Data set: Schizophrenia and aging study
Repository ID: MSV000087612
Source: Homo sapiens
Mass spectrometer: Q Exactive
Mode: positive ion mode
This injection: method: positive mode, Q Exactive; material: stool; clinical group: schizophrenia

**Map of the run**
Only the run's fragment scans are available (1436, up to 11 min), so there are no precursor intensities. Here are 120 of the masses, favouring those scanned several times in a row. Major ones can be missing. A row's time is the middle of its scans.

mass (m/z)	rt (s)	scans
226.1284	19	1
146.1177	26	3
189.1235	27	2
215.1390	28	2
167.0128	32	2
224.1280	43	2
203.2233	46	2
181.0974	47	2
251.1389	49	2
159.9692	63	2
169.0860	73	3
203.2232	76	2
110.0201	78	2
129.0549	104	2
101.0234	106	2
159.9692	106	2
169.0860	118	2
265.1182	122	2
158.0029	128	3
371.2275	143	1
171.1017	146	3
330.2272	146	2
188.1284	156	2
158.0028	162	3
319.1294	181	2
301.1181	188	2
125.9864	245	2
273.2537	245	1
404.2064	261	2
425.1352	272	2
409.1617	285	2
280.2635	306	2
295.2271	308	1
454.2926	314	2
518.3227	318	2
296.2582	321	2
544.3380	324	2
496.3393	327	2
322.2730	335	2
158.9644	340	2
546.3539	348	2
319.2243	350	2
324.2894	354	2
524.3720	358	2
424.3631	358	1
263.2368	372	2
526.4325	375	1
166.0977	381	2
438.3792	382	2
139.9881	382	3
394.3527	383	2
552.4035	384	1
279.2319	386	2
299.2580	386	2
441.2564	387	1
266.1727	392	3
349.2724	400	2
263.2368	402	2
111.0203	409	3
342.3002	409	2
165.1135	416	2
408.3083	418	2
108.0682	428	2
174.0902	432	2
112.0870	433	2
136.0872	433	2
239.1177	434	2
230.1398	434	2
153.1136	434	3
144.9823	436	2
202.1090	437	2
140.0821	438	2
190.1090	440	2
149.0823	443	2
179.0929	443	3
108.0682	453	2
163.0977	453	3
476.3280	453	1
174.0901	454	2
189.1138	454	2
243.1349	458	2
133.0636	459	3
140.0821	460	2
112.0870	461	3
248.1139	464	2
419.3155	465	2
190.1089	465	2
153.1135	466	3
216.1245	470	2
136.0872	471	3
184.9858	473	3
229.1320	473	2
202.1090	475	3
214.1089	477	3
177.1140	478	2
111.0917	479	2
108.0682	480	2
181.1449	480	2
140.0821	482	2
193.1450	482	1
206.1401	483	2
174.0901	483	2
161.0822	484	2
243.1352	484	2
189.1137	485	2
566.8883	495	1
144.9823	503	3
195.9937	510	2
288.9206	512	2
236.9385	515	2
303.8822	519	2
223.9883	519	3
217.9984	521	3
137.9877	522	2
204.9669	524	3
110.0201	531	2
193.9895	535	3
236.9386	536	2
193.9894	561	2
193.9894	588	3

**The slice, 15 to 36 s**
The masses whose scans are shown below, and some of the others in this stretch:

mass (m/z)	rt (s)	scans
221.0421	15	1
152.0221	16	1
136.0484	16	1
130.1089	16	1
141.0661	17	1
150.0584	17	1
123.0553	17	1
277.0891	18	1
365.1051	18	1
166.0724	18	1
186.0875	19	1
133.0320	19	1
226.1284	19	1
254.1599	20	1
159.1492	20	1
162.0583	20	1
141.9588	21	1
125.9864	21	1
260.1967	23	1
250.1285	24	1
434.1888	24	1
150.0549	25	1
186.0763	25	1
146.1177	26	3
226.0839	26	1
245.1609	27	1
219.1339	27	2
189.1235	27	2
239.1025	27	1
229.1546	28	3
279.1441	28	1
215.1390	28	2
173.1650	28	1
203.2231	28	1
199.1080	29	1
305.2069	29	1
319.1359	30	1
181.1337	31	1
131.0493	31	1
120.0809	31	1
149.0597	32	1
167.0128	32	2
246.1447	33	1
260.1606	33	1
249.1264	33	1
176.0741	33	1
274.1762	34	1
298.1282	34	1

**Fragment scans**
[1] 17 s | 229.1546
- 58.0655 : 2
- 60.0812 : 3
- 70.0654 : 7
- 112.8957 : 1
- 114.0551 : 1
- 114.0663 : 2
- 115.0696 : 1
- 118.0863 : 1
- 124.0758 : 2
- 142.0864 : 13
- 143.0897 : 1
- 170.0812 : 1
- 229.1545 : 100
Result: Likely Tmap, CC(C(=O)N1CCCC1C(=O)[O-])[N+](C)(C)C (C11H21N2O3, [M]+). Estimated probability 0.70. Likely class: Carboxylic acids and derivatives.
Possible structures for C11H20N2O3 [M]+ (probability): 0.70 Tmap, CC(C(=O)N1CCCC1C(=O)[O-])[N+](C)(C)C; 0.30 other
Fragment ions: 58.0655: C3H8N+; 60.0812: C3H10N+ protonated trimethylamine; 70.0654: C4H8N+ pyrrolinium (proline/pyrrolidine immonium); 114.0551: C5H8NO2+; 118.0863: C5H12NO2+; 124.0758: C7H10NO+; 142.0864: C7H12NO2+ loss of C4H9NO; 170.0812: C8H12NO3+ loss of C3H9N; 229.1545: precursor

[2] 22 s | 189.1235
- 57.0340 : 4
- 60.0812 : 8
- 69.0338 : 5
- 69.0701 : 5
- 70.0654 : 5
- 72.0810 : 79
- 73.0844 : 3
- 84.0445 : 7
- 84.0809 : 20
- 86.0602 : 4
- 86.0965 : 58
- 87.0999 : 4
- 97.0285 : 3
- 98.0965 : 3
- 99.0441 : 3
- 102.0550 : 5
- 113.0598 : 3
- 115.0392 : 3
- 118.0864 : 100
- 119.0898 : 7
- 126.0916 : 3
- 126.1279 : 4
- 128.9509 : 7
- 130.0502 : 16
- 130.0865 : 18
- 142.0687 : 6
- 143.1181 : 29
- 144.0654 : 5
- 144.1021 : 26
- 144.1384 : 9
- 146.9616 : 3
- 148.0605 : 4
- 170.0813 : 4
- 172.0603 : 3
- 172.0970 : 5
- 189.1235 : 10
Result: C8H17N2O3+; most likely C8H16N2O3 as [M+H]+. No structure assigned. Estimated probability 0.89.
Fragment ions: 60.0812: C3H10N+; 69.0338: C4H5O+; 69.0701: C5H9+; 70.0654: C4H8N+; 72.0810: C4H10N+; 84.0445: C4H6NO+; 84.0809: C5H10N+; 86.0965: C5H12N+; 102.0550: C4H8NO2+ loss of C4H9NO; 118.0864: C5H12NO2+ loss of C3H5NO; 130.0502: C5H8NO3+ loss of C3H9N; 130.0865: C6H12NO2+ loss of C2H5NO; 143.1181: C7H15N2O+ loss of CH2O2; 144.0654: C6H10NO3+ loss of C2H7N; 144.1021: C7H14NO2+ loss of CH3NO; 172.0970: C8H14NO3+ loss of NH3; 189.1235: precursor

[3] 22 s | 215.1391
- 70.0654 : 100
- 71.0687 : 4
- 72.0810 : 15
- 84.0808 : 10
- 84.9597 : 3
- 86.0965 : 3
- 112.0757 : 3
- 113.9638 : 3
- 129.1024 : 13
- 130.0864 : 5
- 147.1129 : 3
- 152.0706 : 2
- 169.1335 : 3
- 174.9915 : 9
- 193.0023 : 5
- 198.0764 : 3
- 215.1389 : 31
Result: C10H19N2O3+; most likely C10H18N2O3 as [M+H]+. No structure assigned. Estimated probability 0.91. Likely class: Carboxylic acids and derivatives.
Fragment ions: 70.0654: C4H8N+; 72.0810: C4H10N+; 84.0808: C5H10N+; 129.1024: C6H13N2O+ loss of C4H6O2; 130.0864: C6H12NO2+ loss of C4H7NO; 215.1389: precursor

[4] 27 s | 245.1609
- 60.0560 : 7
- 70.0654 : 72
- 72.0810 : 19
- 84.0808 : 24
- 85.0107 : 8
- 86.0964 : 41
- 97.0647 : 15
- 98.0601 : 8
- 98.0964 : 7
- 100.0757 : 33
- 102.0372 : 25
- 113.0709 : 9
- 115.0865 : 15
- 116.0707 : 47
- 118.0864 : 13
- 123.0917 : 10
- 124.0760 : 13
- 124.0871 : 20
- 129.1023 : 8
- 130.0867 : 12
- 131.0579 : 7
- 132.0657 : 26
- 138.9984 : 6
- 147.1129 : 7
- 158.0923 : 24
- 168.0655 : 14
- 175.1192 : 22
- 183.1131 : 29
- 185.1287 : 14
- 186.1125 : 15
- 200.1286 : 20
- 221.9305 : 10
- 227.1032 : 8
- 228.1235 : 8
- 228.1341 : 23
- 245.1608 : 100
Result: C10H21N4O3+; most likely C10H20N4O3 as [M+H]+. No structure assigned. Estimated probability 0.82. Likely class: Carboxylic acids and derivatives.
Possible structures for C10H20N4O3 [M+H]+ (probability): 0.08 C4:0 N-Acyl Arginine, CCCC(=O)NC(CCCNC(=N)N)C(=O)O (in silico); 0.06 butanoyl 2-amino-5-(diaminomethylideneamino)pentanoate, CCCC(=O)OC(=O)C(N)CCCN=C(N)N; 0.86 other
Fragment ions: 70.0654: C4H8N+; 72.0810: C4H10N+; 84.0808: C5H10N+; 86.0964: C5H12N+; 97.0647: C6H9O+; 98.0601: C5H8NO+; 98.0964: C6H12N+; 100.0757: C5H10NO+; 113.0709: C5H9N2O+; 115.0865: C5H11N2O+; 116.0707: C5H10NO2+; 118.0864: C5H12NO2+; 123.0917: C7H11N2+; 124.0760: C7H10NO+; 124.0871: C6H10N3+; 129.1023: C6H13N2O+; 130.0867: C6H12NO2+; 132.0657: C5H10NO3+; 147.1129: C6H15N2O2+ loss of C4H6N2O; 158.0923: C6H12N3O2+ loss of C4H9NO; 175.1192: C6H15N4O2+ loss of C4H6O; 183.1131: C9H15N2O2+ loss of CH6N2O; 185.1287: C9H17N2O2+ loss of CH4N2O; 186.1125: C9H16NO3+ loss of CH5N3; 228.1341: C10H18N3O3+ loss of NH3; 245.1608: precursor

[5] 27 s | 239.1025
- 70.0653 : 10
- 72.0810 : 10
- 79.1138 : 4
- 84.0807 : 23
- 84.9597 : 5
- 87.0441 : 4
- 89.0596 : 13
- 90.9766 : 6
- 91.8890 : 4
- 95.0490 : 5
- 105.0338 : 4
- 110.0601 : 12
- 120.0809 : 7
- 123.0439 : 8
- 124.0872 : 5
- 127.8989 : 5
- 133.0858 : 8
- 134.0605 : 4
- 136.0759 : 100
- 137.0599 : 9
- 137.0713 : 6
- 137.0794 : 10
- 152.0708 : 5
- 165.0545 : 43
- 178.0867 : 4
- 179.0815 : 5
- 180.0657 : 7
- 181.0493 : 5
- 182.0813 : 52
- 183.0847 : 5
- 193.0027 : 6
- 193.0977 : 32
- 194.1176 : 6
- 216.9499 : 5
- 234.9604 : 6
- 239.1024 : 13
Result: C11H14N2O4, [M+H]+: Gly-Tyr or an isomer (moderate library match). NCC(=O)NC(Cc1ccc(O)cc1)C(=O)O.
Fragment ions: 70.0653: C4H8N+; 72.0810: C4H10N+; 84.0807: C5H10N+; 120.0809: C8H10N+; 123.0439: C7H7O2+; 136.0759: C8H10NO+; 165.0545: C9H9O3+ loss of C2H6N2O; 182.0813: C9H12NO3+ loss of C2H3NO; 193.0977: C10H13N2O2+ loss of CH2O2; 239.1024: precursor

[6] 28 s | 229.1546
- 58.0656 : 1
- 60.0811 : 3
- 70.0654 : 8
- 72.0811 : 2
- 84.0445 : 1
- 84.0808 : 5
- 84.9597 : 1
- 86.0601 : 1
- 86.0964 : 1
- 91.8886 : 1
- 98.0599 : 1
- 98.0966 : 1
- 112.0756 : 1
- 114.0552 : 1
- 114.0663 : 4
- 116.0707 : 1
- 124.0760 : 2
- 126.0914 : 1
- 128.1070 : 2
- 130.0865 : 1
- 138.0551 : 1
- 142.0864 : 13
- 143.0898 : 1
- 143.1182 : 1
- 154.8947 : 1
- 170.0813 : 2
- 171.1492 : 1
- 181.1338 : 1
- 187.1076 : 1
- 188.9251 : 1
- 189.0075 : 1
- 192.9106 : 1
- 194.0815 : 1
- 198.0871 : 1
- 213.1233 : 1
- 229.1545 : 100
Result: Ion formula C11H21N2O3+; adduct and structure open. Estimated probability 0.98.
Possible structures for C11H20N2O3 [M]+ (probability): 0.20 Tmap, CC(C(=O)N1CCCC1C(=O)[O-])[N+](C)(C)C; 0.80 other
Fragment ions: 58.0656: C3H8N+; 60.0811: C3H10N+; 70.0654: C4H8N+; 72.0811: C4H10N+; 84.0445: C4H6NO+; 84.0808: C5H10N+; 86.0601: C4H8NO+; 86.0964: C5H12N+; 98.0599: C5H8NO+; 98.0966: C6H12N+; 112.0756: C6H10NO+; 114.0552: C5H8NO2+; 124.0760: C7H10NO+; 126.0914: C7H12NO+; 128.1070: C7H14NO+; 130.0865: C6H12NO2+ loss of C5H9NO; 142.0864: C7H12NO2+ loss of C4H9NO; 143.1182: C7H15N2O+ loss of C4H6O2; 170.0813: C8H12NO3+ loss of C3H9N; 171.1492: C9H19N2O+ loss of C2H2O2; 181.1338: C10H17N2O+ loss of CH4O2; 187.1076: C8H15N2O3+ loss of C3H6; 213.1233: C10H17N2O3+ loss of CH4; 229.1545: precursor

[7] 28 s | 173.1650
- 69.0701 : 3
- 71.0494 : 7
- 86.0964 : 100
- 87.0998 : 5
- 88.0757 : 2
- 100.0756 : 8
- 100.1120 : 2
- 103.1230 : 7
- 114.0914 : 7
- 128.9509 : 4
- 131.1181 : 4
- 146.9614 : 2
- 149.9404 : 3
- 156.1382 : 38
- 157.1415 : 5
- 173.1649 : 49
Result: C9H21N2O+; most likely C9H20N2O as [M+H]+. No structure assigned. Estimated probability 0.98. Likely class: Carboximidic acids and derivatives.
Possible structures for C9H20N2O [M+H]+ (probability): 0.11 N-(5-aminopentyl)butanamide, CCCC(=O)NCCCCCN (in silico); 0.05 N-(5-aminopentyl)-2-methylpropanamide, CC(C)C(=O)NCCCCCN; 0.84 other
Fragment ions: 71.0494: C4H7O+; 86.0964: C5H12N+ loss of C4H9NO; 100.0756: C5H10NO+ loss of C4H11N; 103.1230: C5H15N2+ loss of C4H6O; 114.0914: C6H12NO+ loss of C3H9N; 131.1181: C6H15N2O+ loss of C3H6; 156.1382: C9H18NO+ loss of NH3; 173.1649: precursor

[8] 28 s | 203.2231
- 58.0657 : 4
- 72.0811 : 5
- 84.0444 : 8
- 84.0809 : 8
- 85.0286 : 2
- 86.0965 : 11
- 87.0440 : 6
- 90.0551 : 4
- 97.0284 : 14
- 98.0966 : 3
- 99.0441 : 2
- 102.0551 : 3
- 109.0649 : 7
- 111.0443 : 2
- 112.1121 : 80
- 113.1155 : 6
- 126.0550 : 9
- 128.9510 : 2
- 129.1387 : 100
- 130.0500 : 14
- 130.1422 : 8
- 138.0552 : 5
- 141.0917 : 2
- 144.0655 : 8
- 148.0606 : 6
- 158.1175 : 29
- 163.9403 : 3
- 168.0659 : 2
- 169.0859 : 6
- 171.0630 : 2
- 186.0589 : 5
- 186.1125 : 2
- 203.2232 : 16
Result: Likely Spermine, NCCCNCCCCNCCCN (C10H26N4, [M+H]+). Much of the strong signal is not assigned to this ion.

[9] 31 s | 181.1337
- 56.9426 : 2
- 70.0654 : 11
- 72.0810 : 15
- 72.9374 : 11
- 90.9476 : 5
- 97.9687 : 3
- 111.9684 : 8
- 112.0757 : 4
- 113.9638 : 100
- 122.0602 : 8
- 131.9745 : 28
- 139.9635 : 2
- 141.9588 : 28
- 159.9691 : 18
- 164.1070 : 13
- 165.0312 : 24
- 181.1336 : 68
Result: Tentative composition C10H17N2O+. This ion alone may not settle the call. Much of the strong signal is not assigned to this ion.

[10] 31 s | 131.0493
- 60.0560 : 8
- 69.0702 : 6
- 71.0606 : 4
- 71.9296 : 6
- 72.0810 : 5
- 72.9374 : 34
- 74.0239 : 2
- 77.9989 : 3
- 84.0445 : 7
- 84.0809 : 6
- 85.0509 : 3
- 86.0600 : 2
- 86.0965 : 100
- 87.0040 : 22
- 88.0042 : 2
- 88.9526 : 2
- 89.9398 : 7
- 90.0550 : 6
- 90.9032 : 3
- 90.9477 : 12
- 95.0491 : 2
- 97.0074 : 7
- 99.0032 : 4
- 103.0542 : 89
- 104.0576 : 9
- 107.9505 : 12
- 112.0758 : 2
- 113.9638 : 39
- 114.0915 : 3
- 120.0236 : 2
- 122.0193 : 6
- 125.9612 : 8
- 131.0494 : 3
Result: Losses from the precursor: CO to 103.0542. Low-mass fragments fit 103.0542 C8H7+, 84.0809 C5H10N+, 69.0702 C5H9+.

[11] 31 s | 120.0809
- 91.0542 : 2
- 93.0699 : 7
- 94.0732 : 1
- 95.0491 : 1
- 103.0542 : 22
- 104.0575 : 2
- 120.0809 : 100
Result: Ion formula C8H10N+; adduct and structure open. Estimated probability 1.00.
Fragment ions: 91.0542: C7H7+ loss of CH3N; 93.0699: C7H9+ loss of HCN; 103.0542: C8H7+ loss of NH3; 120.0809: precursor

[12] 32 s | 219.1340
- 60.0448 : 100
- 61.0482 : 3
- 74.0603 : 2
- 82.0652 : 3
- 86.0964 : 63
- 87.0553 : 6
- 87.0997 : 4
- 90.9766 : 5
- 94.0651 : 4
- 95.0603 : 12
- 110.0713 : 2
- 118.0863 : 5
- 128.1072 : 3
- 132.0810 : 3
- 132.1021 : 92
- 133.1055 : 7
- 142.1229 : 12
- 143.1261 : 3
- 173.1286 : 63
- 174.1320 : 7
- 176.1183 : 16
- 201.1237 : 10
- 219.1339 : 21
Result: C9H18N2O4, seen as [M+H]+. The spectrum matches Serylleucine, CC(C)CC(NC(=O)C(N)CO)C(=O)O (MSI level 2). Could also be Ser-Ile (CCC(C)C(NC(=O)C(N)CO)C(=O)O).
Fragment ions: 60.0448: C2H6NO+; 86.0964: C5H12N+; 87.0553: C3H7N2O+; 128.1072: C7H14NO+ loss of C2H5NO3; 132.1021: C6H14NO2+ loss of C3H5NO2; 173.1286: C8H17N2O2+ loss of CH2O2; 201.1237: C9H17N2O3+ loss of H2O; 219.1339: precursor

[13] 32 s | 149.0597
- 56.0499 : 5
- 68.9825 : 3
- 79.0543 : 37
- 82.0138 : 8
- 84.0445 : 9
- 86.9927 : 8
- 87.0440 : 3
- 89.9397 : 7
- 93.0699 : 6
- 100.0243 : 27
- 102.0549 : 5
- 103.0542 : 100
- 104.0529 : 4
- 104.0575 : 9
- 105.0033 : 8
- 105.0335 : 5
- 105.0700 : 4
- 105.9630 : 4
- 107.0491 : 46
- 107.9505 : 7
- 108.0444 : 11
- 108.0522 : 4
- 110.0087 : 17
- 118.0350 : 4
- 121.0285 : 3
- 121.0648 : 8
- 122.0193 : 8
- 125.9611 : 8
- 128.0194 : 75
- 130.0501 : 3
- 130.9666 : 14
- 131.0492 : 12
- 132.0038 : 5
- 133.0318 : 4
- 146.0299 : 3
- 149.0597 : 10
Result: C9H9O2+; most likely C9H8O2 as [M+H]+. No structure assigned. Estimated probability 0.81.
Possible structures (probability): 0.16 O=C(O)CC(O)c1ccccc1 as [M+H-H2O]+; 0.03 3-Isochromanone, O=C1Cc2ccccc2CO1 as [M+H]+; 0.81 other
Fragment ions: 79.0543: C6H7+ loss of C3H2O2; 93.0699: C7H9+ loss of C2O2; 103.0542: C8H7+ loss of CH2O2; 105.0335: C7H5O+ loss of C2H4O; 107.0491: C7H7O+ loss of C2H2O; 121.0648: C8H9O+ loss of CO; 131.0492: C9H7O+ loss of H2O; 149.0597: precursor

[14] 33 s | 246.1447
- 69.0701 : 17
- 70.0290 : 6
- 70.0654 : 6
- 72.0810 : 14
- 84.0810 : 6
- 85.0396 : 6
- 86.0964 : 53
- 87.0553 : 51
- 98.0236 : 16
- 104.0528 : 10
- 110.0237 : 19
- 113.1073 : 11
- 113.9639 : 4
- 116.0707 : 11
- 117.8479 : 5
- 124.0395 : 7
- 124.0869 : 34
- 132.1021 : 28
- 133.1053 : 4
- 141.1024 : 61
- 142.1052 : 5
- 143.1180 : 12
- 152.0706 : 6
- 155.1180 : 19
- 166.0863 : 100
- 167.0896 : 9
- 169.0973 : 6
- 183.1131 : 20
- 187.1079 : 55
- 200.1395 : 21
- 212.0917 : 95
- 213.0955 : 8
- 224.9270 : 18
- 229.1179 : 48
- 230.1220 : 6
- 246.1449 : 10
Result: C10H20N3O4+; most likely C10H19N3O4 as [M+H]+. No structure assigned. Estimated probability 0.97. Likely class: Carboxylic acids and derivatives.
Possible structures for C10H19N3O4 [M+H]+ (probability): 0.18 Asparaginyl-Isoleucine, CCC(C)C(NC(=O)C(N)CC(N)=O)C(=O)O; 0.04 Asn-Leu, CC(C)CC(NC(=O)C(N)CC(N)=O)C(=O)O; 0.78 other
Fragment ions: 69.0701: C5H9+; 70.0290: C3H4NO+; 70.0654: C4H8N+; 72.0810: C4H10N+; 84.0810: C5H10N+; 85.0396: C3H5N2O+; 86.0964: C5H12N+; 87.0553: C3H7N2O+; 98.0236: C4H4NO2+; 110.0237: C5H4NO2+; 113.1073: C6H13N2+; 116.0707: C5H10NO2+; 124.0395: C6H6NO2+; 124.0869: C6H10N3+; 132.1021: C6H14NO2+; 141.1024: C7H13N2O+; 143.1180: C7H15N2O+; 152.0706: C8H10NO2+; 155.1180: C8H15N2O+ loss of C2H5NO3; 166.0863: C9H12NO2+; 169.0973: C8H13N2O2+ loss of C2H7NO2; 183.1131: C9H15N2O2+ loss of CH5NO2; 187.1079: C8H15N2O3+ loss of C2H5NO; 200.1395: C9H18N3O2+ loss of CH2O2; 229.1179: C10H17N2O4+ loss of NH3; 246.1449: precursor

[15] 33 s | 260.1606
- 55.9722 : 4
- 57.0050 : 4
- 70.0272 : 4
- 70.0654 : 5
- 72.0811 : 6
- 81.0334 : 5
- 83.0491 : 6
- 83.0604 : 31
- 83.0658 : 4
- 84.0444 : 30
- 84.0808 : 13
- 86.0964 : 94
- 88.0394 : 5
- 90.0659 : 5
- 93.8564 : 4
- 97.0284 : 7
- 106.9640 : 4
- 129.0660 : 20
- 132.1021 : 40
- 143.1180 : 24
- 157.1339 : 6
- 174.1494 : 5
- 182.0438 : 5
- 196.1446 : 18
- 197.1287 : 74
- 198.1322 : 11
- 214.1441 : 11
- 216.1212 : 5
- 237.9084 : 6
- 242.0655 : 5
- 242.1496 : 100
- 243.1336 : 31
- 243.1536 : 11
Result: C11H22N3O4+; most likely C11H21N3O4 as [M+H]+. No structure assigned. Estimated probability 0.97. Likely class: Carboxylic acids and derivatives.
Possible structures for C11H21N3O4 [M+H]+ (probability): 0.10 Gln-Ile, CCC(C)C(NC(=O)C(N)CCC(N)=O)C(=O)O; 0.06 Gln-Leu, CC(C)CC(NC(=O)C(N)CCC(N)=O)C(=O)O; 0.84 other
Fragment ions: 70.0654: C4H8N+; 72.0811: C4H10N+; 81.0334: C5H5O+; 83.0491: C5H7O+; 83.0604: C4H7N2+; 84.0444: C4H6NO+; 84.0808: C5H10N+; 86.0964: C5H12N+; 88.0394: C3H6NO2+; 97.0284: C5H5O2+; 129.0660: C5H9N2O2+; 132.1021: C6H14NO2+; 143.1180: C7H15N2O+; 157.1339: C8H17N2O+; 174.1494: C9H20NO2+ loss of C2H2N2O2; 196.1446: C10H18N3O+ loss of CH2O2 + H2O; 197.1287: C10H17N2O2+ loss of CH5NO2; 242.1496: C11H20N3O3+ loss of H2O; 243.1336: C11H19N2O4+ loss of NH3

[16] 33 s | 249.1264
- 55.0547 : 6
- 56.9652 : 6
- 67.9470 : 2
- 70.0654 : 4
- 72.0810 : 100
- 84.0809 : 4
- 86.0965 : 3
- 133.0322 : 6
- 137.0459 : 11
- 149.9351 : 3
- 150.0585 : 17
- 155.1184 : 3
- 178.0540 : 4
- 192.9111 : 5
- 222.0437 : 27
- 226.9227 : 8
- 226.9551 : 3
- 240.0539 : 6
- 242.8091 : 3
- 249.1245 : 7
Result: [M+H]+ of C10H20N2O3S; a weak lead is CSCCC(NC(=O)C(N)C(C)C)C(=O)O or something close to it. Estimated probability 0.60. Likely class: Carboxylic acids and derivatives.
Fragment ions: 55.0547: C4H7+; 70.0654: C4H8N+; 72.0810: C4H10N+; 84.0809: C5H10N+; 133.0322: C5H9O2S+; 150.0585: C5H12NO2S+ loss of C5H9NO; 249.1245: precursor

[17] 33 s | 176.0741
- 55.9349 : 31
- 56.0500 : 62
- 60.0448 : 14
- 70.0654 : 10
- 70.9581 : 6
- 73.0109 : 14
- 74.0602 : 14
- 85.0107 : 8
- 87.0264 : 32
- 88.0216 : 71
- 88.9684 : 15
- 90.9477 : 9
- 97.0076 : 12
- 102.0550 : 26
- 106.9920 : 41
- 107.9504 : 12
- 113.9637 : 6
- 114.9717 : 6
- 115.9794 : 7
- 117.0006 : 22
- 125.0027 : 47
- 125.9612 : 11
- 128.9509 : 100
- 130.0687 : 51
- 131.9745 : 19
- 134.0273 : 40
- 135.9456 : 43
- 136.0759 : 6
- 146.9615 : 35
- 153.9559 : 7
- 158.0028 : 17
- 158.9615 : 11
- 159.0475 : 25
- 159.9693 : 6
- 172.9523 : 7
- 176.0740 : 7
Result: Tentative composition C7H14NO2S+. This spectrum alone may not be enough to confirm it. Estimated probability 0.82.
Fragment ions: 56.0500: C3H6N+; 60.0448: C2H6NO+; 70.0654: C4H8N+; 73.0109: C3H5S+; 74.0602: C3H8NO+; 85.0107: C4H5S+ loss of C3H9NO2; 87.0264: C4H7S+ loss of C3H7NO2; 88.0216: C3H6NS+ loss of C4H8O2; 88.9684: C2HO2S+ loss of C5H13N; 102.0550: C4H8NO2+ loss of C3H6S; 117.0006: C4H5O2S+ loss of C3H9N; 130.0687: C6H12NS+ loss of CH2O2; 134.0273: C4H8NO2S+ loss of C3H6; 159.0475: C7H11O2S+ loss of NH3; 176.0740: precursor

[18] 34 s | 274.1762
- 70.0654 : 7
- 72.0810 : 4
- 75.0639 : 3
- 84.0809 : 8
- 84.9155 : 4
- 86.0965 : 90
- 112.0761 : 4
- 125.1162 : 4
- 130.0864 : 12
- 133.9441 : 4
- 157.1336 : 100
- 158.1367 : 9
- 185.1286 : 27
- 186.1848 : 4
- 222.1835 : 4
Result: C12H24N3O4+; most likely C12H23N3O4 as [M+H]+. No structure assigned. Estimated probability 0.96. Likely class: Polypeptides.
Possible structures for C12H23N3O4 [M+H]+ (probability): 0.15 Ile-Ala-Ala, CCC(C)C(N)C(=O)NC(C)C(=O)NC(C)C(=O)O; 0.11 Leu-Ala-Ala, CC(C)CC(N)C(=O)NC(C)C(=O)NC(C)C(=O)O; 0.74 other
Fragment ions: 70.0654: C4H8N+; 72.0810: C4H10N+; 84.0809: C5H10N+; 86.0965: C5H12N+; 130.0864: C6H12NO2+; 157.1336: C8H17N2O+; 185.1286: C9H17N2O2+ loss of C3H7NO2

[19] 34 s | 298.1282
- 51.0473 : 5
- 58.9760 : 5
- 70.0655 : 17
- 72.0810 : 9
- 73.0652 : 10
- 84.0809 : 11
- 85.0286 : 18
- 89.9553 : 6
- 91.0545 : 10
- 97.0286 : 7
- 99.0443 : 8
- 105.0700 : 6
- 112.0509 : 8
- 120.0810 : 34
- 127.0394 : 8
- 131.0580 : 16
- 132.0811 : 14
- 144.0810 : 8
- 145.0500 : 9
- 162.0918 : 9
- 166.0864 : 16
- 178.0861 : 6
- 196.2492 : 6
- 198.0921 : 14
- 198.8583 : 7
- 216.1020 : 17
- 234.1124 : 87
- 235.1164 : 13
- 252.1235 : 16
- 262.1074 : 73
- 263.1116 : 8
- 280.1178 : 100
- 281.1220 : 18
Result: C14H20NO6+; most likely C14H19NO6 as [M+H]+. No structure assigned. Estimated probability 0.94. Likely class: Carboxylic acids and derivatives.
Possible structures for C14H19NO6 [M+H]+ (probability): 0.24 O=C(O)C(Cc1ccccc1)NCC1(O)OCC(O)C1O; 0.19 O=C(O)C(Cc1ccccc1)NCC(=O)C(O)C(O)CO; 0.57 other
Fragment ions: 70.0655: C4H8N+; 72.0810: C4H10N+; 73.0652: C4H9O+; 84.0809: C5H10N+; 85.0286: C4H5O2+; 91.0545: C7H7+; 97.0286: C5H5O2+; 99.0443: C5H7O2+; 105.0700: C8H9+; 120.0810: C8H10N+; 127.0394: C6H7O3+; 132.0811: C9H10N+; 144.0810: C10H10N+; 145.0500: C6H9O4+; 162.0918: C10H12NO+; 166.0864: C9H12NO2+; 178.0861: C10H12NO2+; 198.0921: C13H12NO+; 216.1020: C13H14NO2+; 234.1124: C13H16NO3+ loss of CH2O2 + H2O; 252.1235: C13H18NO4+ loss of CH2O2; 262.1074: C14H16NO4+ loss of 2 H2O; 280.1178: C14H18NO5+ loss of H2O

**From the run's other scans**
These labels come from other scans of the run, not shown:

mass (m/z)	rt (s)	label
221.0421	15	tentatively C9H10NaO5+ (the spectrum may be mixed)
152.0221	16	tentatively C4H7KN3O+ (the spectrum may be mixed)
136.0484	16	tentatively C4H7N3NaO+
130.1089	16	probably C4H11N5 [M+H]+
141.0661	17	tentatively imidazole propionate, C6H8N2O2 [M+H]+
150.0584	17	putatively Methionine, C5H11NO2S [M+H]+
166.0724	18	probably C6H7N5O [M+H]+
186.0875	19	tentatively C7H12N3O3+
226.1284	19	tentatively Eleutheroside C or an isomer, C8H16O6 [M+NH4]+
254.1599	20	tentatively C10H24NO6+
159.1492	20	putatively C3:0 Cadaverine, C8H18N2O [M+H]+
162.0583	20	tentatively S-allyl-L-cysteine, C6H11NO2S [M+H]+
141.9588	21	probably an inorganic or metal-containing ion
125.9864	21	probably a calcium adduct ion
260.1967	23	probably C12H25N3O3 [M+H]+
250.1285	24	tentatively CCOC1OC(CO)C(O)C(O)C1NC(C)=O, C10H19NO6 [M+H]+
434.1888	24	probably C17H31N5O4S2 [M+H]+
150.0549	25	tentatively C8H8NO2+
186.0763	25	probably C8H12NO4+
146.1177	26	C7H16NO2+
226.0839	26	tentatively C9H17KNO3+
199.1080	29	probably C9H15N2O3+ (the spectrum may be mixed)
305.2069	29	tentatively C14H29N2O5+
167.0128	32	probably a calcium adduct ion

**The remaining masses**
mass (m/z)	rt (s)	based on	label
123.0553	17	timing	probably [M+H-H2O]+ of the molecule that gives 141.0661 (tentatively imidazole propionate)
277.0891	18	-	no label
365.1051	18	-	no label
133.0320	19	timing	probably [M+H-NH3]+ of the molecule that gives 150.0584 (putatively Methionine)
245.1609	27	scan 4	probably C10H20N4O3 [M+H]+
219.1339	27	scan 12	putatively Serylleucine or an isomer, C9H18N2O4 [M+H]+
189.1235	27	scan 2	probably C8H16N2O3 [M+H]+
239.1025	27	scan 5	tentatively Gly-Tyr or an isomer, C11H14N2O4 [M+H]+
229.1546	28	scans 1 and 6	likely Tmap, C11H21N2O3 [M]+
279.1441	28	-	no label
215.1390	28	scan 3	probably C10H18N2O3 [M+H]+
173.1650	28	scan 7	probably C9H20N2O [M+H]+
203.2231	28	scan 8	likely Spermine, C10H26N4 [M+H]+ (the spectrum may be mixed)
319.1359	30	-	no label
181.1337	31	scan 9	tentatively C10H17N2O+ (the spectrum may be mixed)
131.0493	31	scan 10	no label
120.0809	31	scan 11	C8H10N+
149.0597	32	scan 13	probably C9H8O2 [M+H]+
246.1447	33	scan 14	probably C10H19N3O4 [M+H]+
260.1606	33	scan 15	probably C11H21N3O4 [M+H]+
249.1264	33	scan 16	tentatively CSCCC(NC(=O)C(N)C(C)C)C(=O)O or an isomer, C10H20N2O3S [M+H]+
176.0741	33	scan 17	tentatively C7H14NO2S+
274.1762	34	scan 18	probably C12H23N3O4 [M+H]+
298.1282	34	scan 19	probably C14H19NO6 [M+H]+

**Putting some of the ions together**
- At 17 s, 2 masses probably come from one molecule, tentatively imidazole propionate (C6H8N2O2): 141.0661 [M+H]+ and 123.0553 [M+H-H2O]+.
- At 17 s, 2 masses probably come from one molecule, putatively Methionine (C5H11NO2S): 150.0584 [M+H]+ and 133.0320 [M+H-NH3]+.